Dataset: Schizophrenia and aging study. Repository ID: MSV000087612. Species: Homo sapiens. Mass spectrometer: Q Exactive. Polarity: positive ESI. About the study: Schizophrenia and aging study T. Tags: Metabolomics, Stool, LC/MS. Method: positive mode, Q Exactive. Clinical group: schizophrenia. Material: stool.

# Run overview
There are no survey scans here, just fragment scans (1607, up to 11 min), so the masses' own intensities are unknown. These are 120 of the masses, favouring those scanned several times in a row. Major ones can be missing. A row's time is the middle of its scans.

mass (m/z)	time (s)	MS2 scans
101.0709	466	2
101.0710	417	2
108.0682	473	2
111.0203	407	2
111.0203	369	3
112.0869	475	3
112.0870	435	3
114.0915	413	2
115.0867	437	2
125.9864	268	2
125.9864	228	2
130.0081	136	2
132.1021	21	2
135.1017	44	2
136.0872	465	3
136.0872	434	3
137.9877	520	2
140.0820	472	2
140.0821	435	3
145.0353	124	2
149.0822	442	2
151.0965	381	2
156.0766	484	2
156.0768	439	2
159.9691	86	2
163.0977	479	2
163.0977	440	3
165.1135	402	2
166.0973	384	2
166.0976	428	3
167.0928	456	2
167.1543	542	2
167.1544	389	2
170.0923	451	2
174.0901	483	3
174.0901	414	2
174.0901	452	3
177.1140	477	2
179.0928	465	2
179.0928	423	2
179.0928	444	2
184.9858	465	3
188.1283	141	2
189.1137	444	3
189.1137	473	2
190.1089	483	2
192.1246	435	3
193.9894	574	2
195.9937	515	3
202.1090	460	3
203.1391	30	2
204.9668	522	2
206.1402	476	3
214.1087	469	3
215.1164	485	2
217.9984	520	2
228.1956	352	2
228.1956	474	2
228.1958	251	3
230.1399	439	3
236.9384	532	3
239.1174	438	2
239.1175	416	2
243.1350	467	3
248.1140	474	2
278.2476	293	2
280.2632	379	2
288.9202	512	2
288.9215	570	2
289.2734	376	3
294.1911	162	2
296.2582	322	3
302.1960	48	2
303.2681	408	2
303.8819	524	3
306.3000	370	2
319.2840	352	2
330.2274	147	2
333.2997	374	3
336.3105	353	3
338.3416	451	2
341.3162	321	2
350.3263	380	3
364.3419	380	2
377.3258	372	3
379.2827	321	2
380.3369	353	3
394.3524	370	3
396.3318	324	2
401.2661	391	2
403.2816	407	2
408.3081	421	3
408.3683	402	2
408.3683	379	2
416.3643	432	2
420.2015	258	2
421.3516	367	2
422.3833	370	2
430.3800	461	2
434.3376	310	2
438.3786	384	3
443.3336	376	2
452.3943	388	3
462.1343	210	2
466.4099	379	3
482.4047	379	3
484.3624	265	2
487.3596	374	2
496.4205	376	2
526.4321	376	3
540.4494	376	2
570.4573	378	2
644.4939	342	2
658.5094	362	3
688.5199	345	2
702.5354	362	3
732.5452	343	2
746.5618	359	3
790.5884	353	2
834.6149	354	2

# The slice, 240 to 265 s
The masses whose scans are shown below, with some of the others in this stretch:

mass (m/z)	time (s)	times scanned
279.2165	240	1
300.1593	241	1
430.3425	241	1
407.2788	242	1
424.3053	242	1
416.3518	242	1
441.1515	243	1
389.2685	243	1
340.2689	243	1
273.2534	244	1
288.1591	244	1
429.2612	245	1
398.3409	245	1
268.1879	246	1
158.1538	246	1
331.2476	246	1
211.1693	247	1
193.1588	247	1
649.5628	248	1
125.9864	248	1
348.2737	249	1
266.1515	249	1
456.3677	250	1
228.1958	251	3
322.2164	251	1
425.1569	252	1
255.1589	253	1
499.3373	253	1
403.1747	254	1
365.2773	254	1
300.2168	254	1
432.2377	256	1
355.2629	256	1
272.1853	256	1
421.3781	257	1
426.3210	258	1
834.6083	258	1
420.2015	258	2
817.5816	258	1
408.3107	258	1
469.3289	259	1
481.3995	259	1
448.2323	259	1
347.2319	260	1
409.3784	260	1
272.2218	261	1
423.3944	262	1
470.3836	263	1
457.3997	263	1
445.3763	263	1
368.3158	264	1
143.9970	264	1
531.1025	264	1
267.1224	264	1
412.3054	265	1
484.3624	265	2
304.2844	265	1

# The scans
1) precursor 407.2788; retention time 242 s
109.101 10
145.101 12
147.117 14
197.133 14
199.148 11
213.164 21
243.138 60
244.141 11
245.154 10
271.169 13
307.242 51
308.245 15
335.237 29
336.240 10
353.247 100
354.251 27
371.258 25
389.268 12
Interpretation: Level 2: 3-alpha-7-beta-12-keto | C24H38O5 | [M+H]+ | CC(CCC(=O)O)C1CCC2C3C(O)CC4CC(O)CCC4(C)C3CC(=O)C12C. Belongs to Steroids and steroid derivatives.
Peak formulas, by exact mass: m/z 389.268 C24H37O4+ loss of H2O; m/z 371.258 C24H35O3+ loss of 2 H2O; m/z 353.247 C24H33O2+ loss of 3 H2O; m/z 335.237 C24H31O+; m/z 307.242 C23H31+; m/z 245.154 C16H21O2+; m/z 213.164 C16H21+; m/z 199.148 C15H19+; m/z 197.133 C15H17+; m/z 147.117 C11H15+; m/z 145.101 C11H13+; m/z 109.101 C8H13+

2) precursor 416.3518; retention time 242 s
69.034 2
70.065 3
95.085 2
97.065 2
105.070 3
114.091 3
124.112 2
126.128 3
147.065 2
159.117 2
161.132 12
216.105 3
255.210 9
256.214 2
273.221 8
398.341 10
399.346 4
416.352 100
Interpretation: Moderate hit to Tomatidine, C1CC(O)CC2CCC3C(CCC4(C)C3CC3OC5(CCC(C)CN5)C(C)C34)C12C; C27H45NO2 as [M+H]+. The formula is firmer than the structure. Compound class: Lipids and lipid-like molecules > Steroids and steroid derivatives.
Peak formulas, by exact mass: m/z 416.352 precursor; m/z 398.341 C27H44NO+ loss of H2O; m/z 273.221 C19H29O+; m/z 255.210 C19H27+; m/z 161.132 C12H17+; m/z 159.117 C12H15+; m/z 126.128 C8H16N+; m/z 124.112 C8H14N+; m/z 114.091 C6H12NO+; m/z 70.065 C4H8N+

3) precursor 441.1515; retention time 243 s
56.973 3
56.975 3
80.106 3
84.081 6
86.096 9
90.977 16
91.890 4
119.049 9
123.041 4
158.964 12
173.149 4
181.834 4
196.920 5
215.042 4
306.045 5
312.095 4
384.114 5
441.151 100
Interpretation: Fragments with one fitting formula: 86.096 C5H12N+, 84.081 C5H10N+. Commonly read as 86.096 (leucine or isoleucine immonium), 84.081 (lysine or pipecolate immonium), though other structures fit.

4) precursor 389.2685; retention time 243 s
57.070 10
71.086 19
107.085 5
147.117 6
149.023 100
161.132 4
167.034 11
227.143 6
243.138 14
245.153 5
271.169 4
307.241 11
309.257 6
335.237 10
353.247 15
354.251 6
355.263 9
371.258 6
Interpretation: Ion formula C24H37O4+; adduct and structure open. Likely class: Steroids and steroid derivatives.
Peak formulas, by exact mass: m/z 371.258 C24H35O3+ loss of H2O; m/z 353.247 C24H33O2+ loss of 2 H2O; m/z 335.237 C24H31O+ loss of 3 H2O; m/z 309.257 C23H33+ loss of CH4O4; m/z 307.241 C23H31+; m/z 271.169 C18H23O2+; m/z 245.153 C16H21O2+; m/z 243.138 C16H19O2+; m/z 227.143 C16H19O+; m/z 167.034 C8H7O4+; m/z 161.132 C12H17+; m/z 149.023 C8H5O3+; m/z 147.117 C11H15+; m/z 107.085 C8H11+; m/z 71.086 C5H11+; m/z 57.070 C4H9+

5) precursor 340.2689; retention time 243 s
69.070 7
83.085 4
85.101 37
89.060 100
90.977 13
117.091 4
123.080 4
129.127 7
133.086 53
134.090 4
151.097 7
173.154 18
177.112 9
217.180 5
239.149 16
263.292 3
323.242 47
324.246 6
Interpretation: Likely formula C16H34O6 ([M+NH4]+, ion C16H38NO6+). Likely class: Organooxygen compounds.
Peak formulas, by exact mass: m/z 323.242 C16H35O6+ loss of NH3; m/z 239.149 C10H23O6+; m/z 177.112 C8H17O4+; m/z 173.154 C10H21O2+; m/z 151.097 C6H15O4+; m/z 133.086 C6H13O3+; m/z 129.127 C8H17O+; m/z 123.080 C8H11O+; m/z 117.091 C6H13O2+; m/z 89.060 C4H9O2+; m/z 85.101 C6H13+; m/z 83.085 C6H11+; m/z 69.070 C5H9+

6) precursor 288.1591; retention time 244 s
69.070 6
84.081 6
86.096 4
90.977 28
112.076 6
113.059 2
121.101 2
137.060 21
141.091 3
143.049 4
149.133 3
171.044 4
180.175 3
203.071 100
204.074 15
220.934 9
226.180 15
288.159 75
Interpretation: Ion formula C17H22NO3+; adduct and structure open.
Peak formulas, by exact mass: m/z 288.159 precursor; m/z 203.071 C12H11O3+ loss of C5H11N; m/z 137.060 C8H9O2+; m/z 112.076 C6H10NO+; m/z 86.096 C5H12N+; m/z 84.081 C5H10N+; m/z 69.070 C5H9+

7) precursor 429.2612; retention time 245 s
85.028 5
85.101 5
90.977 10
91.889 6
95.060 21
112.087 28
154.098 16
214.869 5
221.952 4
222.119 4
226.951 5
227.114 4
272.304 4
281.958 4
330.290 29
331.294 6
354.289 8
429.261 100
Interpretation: Comes out with scan 1, and together they fit one molecule, C24H38O5, as [M+H]+ there and [M+Na]+ here. The ion is then C24H38NaO5+.

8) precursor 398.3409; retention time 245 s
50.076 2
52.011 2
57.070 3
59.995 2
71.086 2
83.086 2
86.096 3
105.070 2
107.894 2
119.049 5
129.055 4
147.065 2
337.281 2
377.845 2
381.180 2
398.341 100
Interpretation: Ion formula probably C27H44NO+. A better scan would help confirm this.

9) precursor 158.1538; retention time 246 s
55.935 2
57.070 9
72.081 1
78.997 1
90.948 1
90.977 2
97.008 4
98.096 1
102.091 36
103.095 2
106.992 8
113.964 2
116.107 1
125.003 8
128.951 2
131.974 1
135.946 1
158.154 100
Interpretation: Ion formula C9H20NO+; adduct and structure open.
Peak formulas, by exact mass: m/z 158.154 precursor; m/z 102.091 C5H12NO+ loss of C4H8; m/z 57.070 C4H9+

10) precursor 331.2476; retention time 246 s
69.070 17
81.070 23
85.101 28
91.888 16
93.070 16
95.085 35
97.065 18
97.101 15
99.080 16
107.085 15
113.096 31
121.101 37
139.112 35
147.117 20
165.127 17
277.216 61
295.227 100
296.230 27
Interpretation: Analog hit: FA 18:1;O2 | [M+H]+ | delta +15.9949 | +O. So [M+H]+ of C18H34O5. The formula is firmer than the structure.
Peak formulas, by exact mass: m/z 295.227 C18H31O3+ loss of 2 H2O; m/z 277.216 C18H29O2+ loss of 3 H2O; m/z 165.127 C11H17O+; m/z 147.117 C11H15+; m/z 139.112 C9H15O+; m/z 121.101 C9H13+; m/z 113.096 C7H13O+; m/z 107.085 C8H11+; m/z 99.080 C6H11O+; m/z 97.101 C7H13+; m/z 97.065 C6H9O+; m/z 95.085 C7H11+; m/z 93.070 C7H9+; m/z 85.101 C6H13+; m/z 81.070 C6H9+; m/z 69.070 C5H9+

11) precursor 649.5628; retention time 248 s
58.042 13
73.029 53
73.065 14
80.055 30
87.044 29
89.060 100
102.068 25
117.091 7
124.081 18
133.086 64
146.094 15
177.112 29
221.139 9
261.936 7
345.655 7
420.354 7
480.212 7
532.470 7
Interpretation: Fragments with one fitting formula: 133.086 C6H13O3+, 117.091 C6H13O2+, 89.060 C4H9O2+, 87.044 C4H7O2+, 73.065 C4H9O+, 73.029 C3H5O2+. Commonly read as 133.086 (polyethylene glycol unit), 89.060 (polyethylene glycol unit), though other structures fit.

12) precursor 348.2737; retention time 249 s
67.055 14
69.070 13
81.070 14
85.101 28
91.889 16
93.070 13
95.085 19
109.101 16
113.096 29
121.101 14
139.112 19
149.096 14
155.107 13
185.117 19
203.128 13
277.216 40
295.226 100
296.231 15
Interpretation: Elutes with scan 10, and together they fit one molecule, C18H34O5, as [M+H]+ there and [M+NH4]+ here. A weak lead: FA 18:1;O3, C18H34O5, [M+NH4]+.
Peak formulas, by exact mass: m/z 295.226 C18H31O3+ loss of 2 H2O + NH3; m/z 277.216 C18H29O2+; m/z 203.128 C10H19O4+; m/z 185.117 C10H17O3+; m/z 155.107 C9H15O2+; m/z 149.096 C10H13O+; m/z 139.112 C9H15O+; m/z 121.101 C9H13+; m/z 113.096 C7H13O+; m/z 109.101 C8H13+; m/z 95.085 C7H11+; m/z 93.070 C7H9+; m/z 85.101 C6H13+; m/z 81.070 C6H9+; m/z 69.070 C5H9+; m/z 67.055 C5H7+

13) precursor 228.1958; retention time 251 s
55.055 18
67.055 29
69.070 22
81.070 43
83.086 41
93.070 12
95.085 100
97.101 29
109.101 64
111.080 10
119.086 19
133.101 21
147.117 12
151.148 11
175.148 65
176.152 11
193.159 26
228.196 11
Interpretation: Ion formula C13H26NO2+; adduct and structure open. Likely class: Fatty Acyls.
Peak formulas, by exact mass: m/z 228.196 precursor; m/z 193.159 C13H21O+ loss of H2O + NH3; m/z 175.148 C13H19+ loss of 2 H2O + NH3; m/z 151.148 C11H19+ loss of C2H7NO2; m/z 147.117 C11H15+; m/z 133.101 C10H13+; m/z 119.086 C9H11+; m/z 111.080 C7H11O+; m/z 109.101 C8H13+; m/z 97.101 C7H13+; m/z 95.085 C7H11+; m/z 93.070 C7H9+; m/z 83.086 C6H11+; m/z 81.070 C6H9+; m/z 69.070 C5H9+; m/z 67.055 C5H7+; m/z 55.055 C4H7+

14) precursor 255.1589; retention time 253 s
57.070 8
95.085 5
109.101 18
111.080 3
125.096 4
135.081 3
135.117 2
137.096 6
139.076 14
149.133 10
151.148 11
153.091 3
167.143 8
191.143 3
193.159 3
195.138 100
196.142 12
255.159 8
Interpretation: Ion formula C14H23O4+; adduct and structure open.
Peak formulas, by exact mass: m/z 255.159 precursor; m/z 195.138 C12H19O2+ loss of C2H4O2; m/z 167.143 C11H19O+ loss of C3H4O3; m/z 151.148 C11H19+; m/z 149.133 C11H17+; m/z 139.076 C8H11O2+; m/z 137.096 C9H13O+; m/z 125.096 C8H13O+; m/z 109.101 C8H13+; m/z 95.085 C7H11+; m/z 57.070 C4H9+

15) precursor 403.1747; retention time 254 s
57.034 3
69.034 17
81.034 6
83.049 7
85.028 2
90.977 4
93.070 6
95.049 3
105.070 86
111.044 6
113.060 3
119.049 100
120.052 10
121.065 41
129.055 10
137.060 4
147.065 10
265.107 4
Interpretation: Likely formula C22H26O7 ([M+H]+, ion C22H27O7+).
Peak formulas, by exact mass: m/z 265.107 C14H17O5+; m/z 147.065 C6H11O4+; m/z 129.055 C6H9O3+; m/z 121.065 C8H9O+; m/z 119.049 C8H7O+; m/z 111.044 C6H7O2+; m/z 105.070 C8H9+; m/z 93.070 C7H9+; m/z 83.049 C5H7O+; m/z 81.034 C5H5O+; m/z 69.034 C4H5O+
Candidates for C22H26O7 [M+H]+, with the chance of each: Cc1ccc(C2OC3COC(c4ccc(CO)cc4)OC3C(C(O)CO)O2)cc1 (in silico), p=0.15; something else, p=0.85

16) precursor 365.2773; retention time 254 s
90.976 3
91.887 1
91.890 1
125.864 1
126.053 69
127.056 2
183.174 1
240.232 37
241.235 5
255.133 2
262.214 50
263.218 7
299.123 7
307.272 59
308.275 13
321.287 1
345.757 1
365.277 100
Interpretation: [M+Na]+ of C19H38N2O3: Lauramidopropyl betaine, CCCCCCCCCCCC(=O)NCCC[N+](C)(C)CC(=O)[O-], or an isomer much like it. Likely class: Carboxylic acids and derivatives.
Peak formulas, by exact mass: m/z 365.277 precursor; m/z 307.272 C17H36N2NaO+ loss of C2H2O2; m/z 262.214 C15H29NNaO+; m/z 240.232 C15H30NO+; m/z 126.053 C4H9NNaO2+

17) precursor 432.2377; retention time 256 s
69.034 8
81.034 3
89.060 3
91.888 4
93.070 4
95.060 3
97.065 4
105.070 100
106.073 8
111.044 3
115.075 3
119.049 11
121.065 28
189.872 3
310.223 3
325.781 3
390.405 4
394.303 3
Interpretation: Likely formula C24H30O6 ([M+NH4]+, ion C24H34NO6+).
Peak formulas, by exact mass: m/z 121.065 C8H9O+; m/z 119.049 C8H7O+; m/z 105.070 C8H9+; m/z 69.034 C4H5O+

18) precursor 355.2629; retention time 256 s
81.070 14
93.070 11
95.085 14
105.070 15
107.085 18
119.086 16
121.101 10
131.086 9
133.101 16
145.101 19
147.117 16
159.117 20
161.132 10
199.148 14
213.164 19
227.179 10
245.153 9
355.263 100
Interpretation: Ion formula C24H35O2+; adduct and structure open. Likely class: Steroids and steroid derivatives. Possibly formed in the source.
Peak formulas, by exact mass: m/z 355.263 precursor; m/z 245.153 C16H21O2+; m/z 227.179 C17H23+; m/z 213.164 C16H21+; m/z 199.148 C15H19+; m/z 161.132 C12H17+; m/z 159.117 C12H15+; m/z 147.117 C11H15+; m/z 145.101 C11H13+; m/z 133.101 C10H13+; m/z 131.086 C10H11+; m/z 121.101 C9H13+; m/z 119.086 C9H11+; m/z 107.085 C8H11+; m/z 105.070 C8H9+; m/z 95.085 C7H11+; m/z 93.070 C7H9+; m/z 81.070 C6H9+

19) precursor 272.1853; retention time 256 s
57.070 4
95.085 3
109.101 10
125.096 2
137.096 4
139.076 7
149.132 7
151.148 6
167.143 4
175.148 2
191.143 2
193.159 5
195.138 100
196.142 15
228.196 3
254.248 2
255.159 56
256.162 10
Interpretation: Ion formula C14H26NO4+; adduct and structure open.
Peak formulas, by exact mass: m/z 255.159 C14H23O4+ loss of NH3; m/z 195.138 C12H19O2+ loss of C2H7NO2; m/z 193.159 C13H21O+ loss of CH5NO3; m/z 167.143 C11H19O+; m/z 151.148 C11H19+; m/z 149.132 C11H17+; m/z 139.076 C8H11O2+; m/z 137.096 C9H13O+; m/z 109.101 C8H13+; m/z 57.070 C4H9+

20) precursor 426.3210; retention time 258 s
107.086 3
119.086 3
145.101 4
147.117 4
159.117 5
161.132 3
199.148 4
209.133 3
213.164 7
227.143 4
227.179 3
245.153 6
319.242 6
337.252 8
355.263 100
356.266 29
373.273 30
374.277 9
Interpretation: [M+NH4]+, C24H40O5, CC(CCC(=O)O)C1CCC2C3C(O)CC4CC(O)CCC4(C)C3CC(O)C12C, cholic acid [level 2]. Belongs to Lipids and lipid-like molecules / Steroids and steroid derivatives.
Peak formulas, by exact mass: m/z 373.273 C24H37O3+ loss of 2 H2O + NH3; m/z 355.263 C24H35O2+; m/z 337.252 C24H33O+; m/z 227.179 C17H23+; m/z 227.143 C16H19O+; m/z 213.164 C16H21+; m/z 209.133 C16H17+; m/z 199.148 C15H19+; m/z 161.132 C12H17+; m/z 159.117 C12H15+; m/z 147.117 C11H15+; m/z 145.101 C11H13+; m/z 119.086 C9H11+; m/z 107.086 C8H11+

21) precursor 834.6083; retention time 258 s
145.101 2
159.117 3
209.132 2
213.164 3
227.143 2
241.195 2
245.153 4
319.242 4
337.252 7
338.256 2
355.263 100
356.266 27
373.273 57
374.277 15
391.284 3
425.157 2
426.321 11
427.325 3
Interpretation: Appears at about the same time as scan 20, and together they fit one molecule, C24H40O5, as [M+NH4]+ there and [2M+NH4]+ here. The ion is then C48H84NO10+.
Peak formulas, by exact mass: m/z 426.321 C24H44NO5+; m/z 373.273 C24H37O3+; m/z 355.263 C24H35O2+; m/z 337.252 C24H33O+; m/z 319.242 C24H31+; m/z 245.153 C16H21O2+

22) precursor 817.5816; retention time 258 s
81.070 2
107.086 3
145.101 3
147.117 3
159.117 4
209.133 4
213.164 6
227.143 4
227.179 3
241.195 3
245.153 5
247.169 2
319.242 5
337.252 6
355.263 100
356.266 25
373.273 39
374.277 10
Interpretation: Appears at about the same time as scan 20, and together they fit one molecule, C24H40O5, as [M+NH4]+ there and [2M+H]+ here. So this ion is probably C48H81O10+.
Peak formulas, by exact mass: m/z 373.273 C24H37O3+; m/z 355.263 C24H35O2+; m/z 337.252 C24H33O+; m/z 319.242 C24H31+; m/z 245.153 C16H21O2+; m/z 213.164 C16H21+

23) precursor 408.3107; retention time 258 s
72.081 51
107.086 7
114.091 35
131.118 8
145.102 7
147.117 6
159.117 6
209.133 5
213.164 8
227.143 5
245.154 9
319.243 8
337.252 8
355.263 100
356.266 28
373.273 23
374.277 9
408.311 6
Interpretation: Ion formula C24H42NO4+; adduct and structure open. Likely class: Steroids and steroid derivatives.
Peak formulas, by exact mass: m/z 408.311 precursor; m/z 373.273 C24H37O3+ loss of H2O + NH3; m/z 355.263 C24H35O2+ loss of 2 H2O + NH3; m/z 337.252 C24H33O+; m/z 319.243 C24H31+; m/z 213.164 C16H21+; m/z 209.133 C16H17+; m/z 159.117 C12H15+; m/z 147.117 C11H15+; m/z 145.102 C11H13+; m/z 107.086 C8H11+

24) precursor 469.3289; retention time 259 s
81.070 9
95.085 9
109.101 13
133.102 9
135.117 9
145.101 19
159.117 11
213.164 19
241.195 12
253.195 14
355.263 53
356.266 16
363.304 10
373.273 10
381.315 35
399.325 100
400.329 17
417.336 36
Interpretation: Fragments with one fitting formula: 159.117 C12H15+, 145.101 C11H13+, 135.117 C10H15+, 133.102 C10H13+, 109.101 C8H13+, 95.085 C7H11+, 81.070 C6H9+. Candidate ion formulas, none certain: C28H46NaO4+, score 0.13.

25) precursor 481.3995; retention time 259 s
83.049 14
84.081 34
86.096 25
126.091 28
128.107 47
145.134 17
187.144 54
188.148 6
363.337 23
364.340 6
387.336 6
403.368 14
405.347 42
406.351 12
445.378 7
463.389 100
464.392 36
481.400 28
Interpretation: Likely formula C28H52N2O4 ([M+H]+, ion C28H53N2O4+).
Peak formulas, by exact mass: m/z 481.400 precursor; m/z 463.389 C28H51N2O3+ loss of H2O; m/z 445.378 C28H49N2O2+ loss of 2 H2O; m/z 405.347 C25H45N2O2+ loss of C3H8O2; m/z 403.368 C26H47N2O+ loss of C2H6O3; m/z 387.336 C25H43N2O+; m/z 363.337 C23H43N2O+; m/z 187.144 C9H19N2O2+; m/z 145.134 C7H17N2O+; m/z 128.107 C7H14NO+; m/z 126.091 C7H12NO+; m/z 86.096 C5H12N+; m/z 84.081 C5H10N+; m/z 83.049 C5H7O+

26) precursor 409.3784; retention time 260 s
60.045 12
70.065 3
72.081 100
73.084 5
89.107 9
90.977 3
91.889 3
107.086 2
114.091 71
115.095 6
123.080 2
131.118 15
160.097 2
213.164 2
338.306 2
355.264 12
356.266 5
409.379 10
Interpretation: Ion formula C25H49N2O2+; adduct and structure open.
Peak formulas, by exact mass: m/z 409.379 precursor; m/z 131.118 C6H15N2O+; m/z 114.091 C6H12NO+; m/z 89.107 C4H13N2+; m/z 72.081 C4H10N+; m/z 60.045 C2H6NO+

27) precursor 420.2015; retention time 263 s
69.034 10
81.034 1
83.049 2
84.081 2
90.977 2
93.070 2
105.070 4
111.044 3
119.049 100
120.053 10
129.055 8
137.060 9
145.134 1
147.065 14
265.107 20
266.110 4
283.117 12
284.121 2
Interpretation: Comes out with scan 15, and the two masses fit one molecule, C22H26O7, as [M+H]+ there and [M+NH4]+ here. The ion is then C22H30NO7+.
Peak formulas, by exact mass: m/z 283.117 C14H19O6+; m/z 265.107 C14H17O5+; m/z 147.065 C6H11O4+; m/z 137.060 C8H9O2+; m/z 129.055 C6H9O3+; m/z 119.049 C8H7O+; m/z 69.034 C4H5O+

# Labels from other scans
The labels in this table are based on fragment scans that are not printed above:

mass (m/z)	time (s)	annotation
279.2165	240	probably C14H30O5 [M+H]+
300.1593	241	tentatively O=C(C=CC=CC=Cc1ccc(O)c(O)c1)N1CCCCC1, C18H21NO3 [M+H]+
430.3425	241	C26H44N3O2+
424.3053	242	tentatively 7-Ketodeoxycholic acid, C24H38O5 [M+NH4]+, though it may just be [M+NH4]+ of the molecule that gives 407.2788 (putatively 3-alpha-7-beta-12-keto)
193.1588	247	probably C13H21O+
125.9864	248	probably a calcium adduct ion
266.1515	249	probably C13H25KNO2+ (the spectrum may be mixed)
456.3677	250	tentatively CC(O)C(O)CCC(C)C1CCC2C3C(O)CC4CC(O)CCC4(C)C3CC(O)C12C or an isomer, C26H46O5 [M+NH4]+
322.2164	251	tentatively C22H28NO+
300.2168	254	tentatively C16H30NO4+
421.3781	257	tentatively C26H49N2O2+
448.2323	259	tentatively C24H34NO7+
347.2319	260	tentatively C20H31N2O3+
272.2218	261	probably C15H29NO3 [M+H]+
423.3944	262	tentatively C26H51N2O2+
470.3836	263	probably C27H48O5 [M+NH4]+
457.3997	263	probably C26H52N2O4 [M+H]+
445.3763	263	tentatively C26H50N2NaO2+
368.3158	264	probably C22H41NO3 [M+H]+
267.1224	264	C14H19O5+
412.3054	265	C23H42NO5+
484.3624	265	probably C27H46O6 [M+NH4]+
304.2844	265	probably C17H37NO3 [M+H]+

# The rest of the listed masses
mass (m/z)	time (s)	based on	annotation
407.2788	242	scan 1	putatively 3-alpha-7-beta-12-keto, C24H38O5 [M+H]+
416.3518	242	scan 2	tentatively Tomatidine or an isomer, C27H45NO2 [M+H]+
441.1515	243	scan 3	unassigned
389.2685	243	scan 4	C24H37O4+
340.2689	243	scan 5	probably C16H34O6 [M+NH4]+
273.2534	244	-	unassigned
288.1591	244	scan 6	C17H22NO3+
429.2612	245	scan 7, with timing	probably [M+Na]+ of the molecule that gives 407.2788 (putatively 3-alpha-7-beta-12-keto)
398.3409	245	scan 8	tentatively C27H44NO+
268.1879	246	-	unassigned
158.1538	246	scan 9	C9H20NO+
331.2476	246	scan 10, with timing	probably [M+H]+ of the molecule that gives 348.2737 (tentatively FA 18:1;O3)
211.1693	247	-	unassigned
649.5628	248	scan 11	unassigned
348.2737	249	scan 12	tentatively FA 18:1;O3, C18H34O5 [M+NH4]+
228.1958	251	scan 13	C13H26NO2+
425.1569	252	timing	probably [M+Na]+ of the molecule that gives 403.1747 (C22H26O7)
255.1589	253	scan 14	C14H23O4+
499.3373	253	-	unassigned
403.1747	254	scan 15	probably C22H26O7 [M+H]+
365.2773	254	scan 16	Lauramidopropyl betaine or an isomer, C19H38N2O3 [M+Na]+, usually a lab contaminant
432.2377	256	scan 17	probably C24H30O6 [M+NH4]+
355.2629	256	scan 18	C24H35O2+
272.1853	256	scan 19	C14H26NO4+
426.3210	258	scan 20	putatively cholic acid, C24H40O5 [M+NH4]+
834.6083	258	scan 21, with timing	probably [2M+NH4]+ of the molecule that gives 426.3210 (putatively cholic acid)
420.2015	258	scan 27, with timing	probably [M+NH4]+ of the molecule that gives 403.1747 (C22H26O7)
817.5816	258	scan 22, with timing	probably [2M+H]+ of the molecule that gives 426.3210 (putatively cholic acid)
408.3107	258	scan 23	C24H42NO4+
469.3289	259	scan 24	unassigned
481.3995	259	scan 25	probably C28H52N2O4 [M+H]+
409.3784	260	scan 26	C25H49N2O2+
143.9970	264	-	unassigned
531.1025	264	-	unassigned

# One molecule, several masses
- At 242 s, 2 masses probably come from one molecule, putatively 3-alpha-7-beta-12-keto (C24H38O5): 407.2788 [M+H]+ and 429.2612 [M+Na]+.
- At 249 s, 2 masses probably come from one molecule, tentatively FA 18:1;O3 (C18H34O5): 348.2737 [M+NH4]+ and 331.2476 [M+H]+.
- At 254 s, 3 masses probably come from one molecule, C22H26O7: 403.1747 [M+H]+, 425.1569 [M+Na]+ and 420.2015 [M+NH4]+.
- At 258 s, 3 masses probably come from one molecule, putatively cholic acid (C24H40O5): 426.3210 [M+NH4]+, 817.5816 [2M+H]+ and 834.6083 [2M+NH4]+.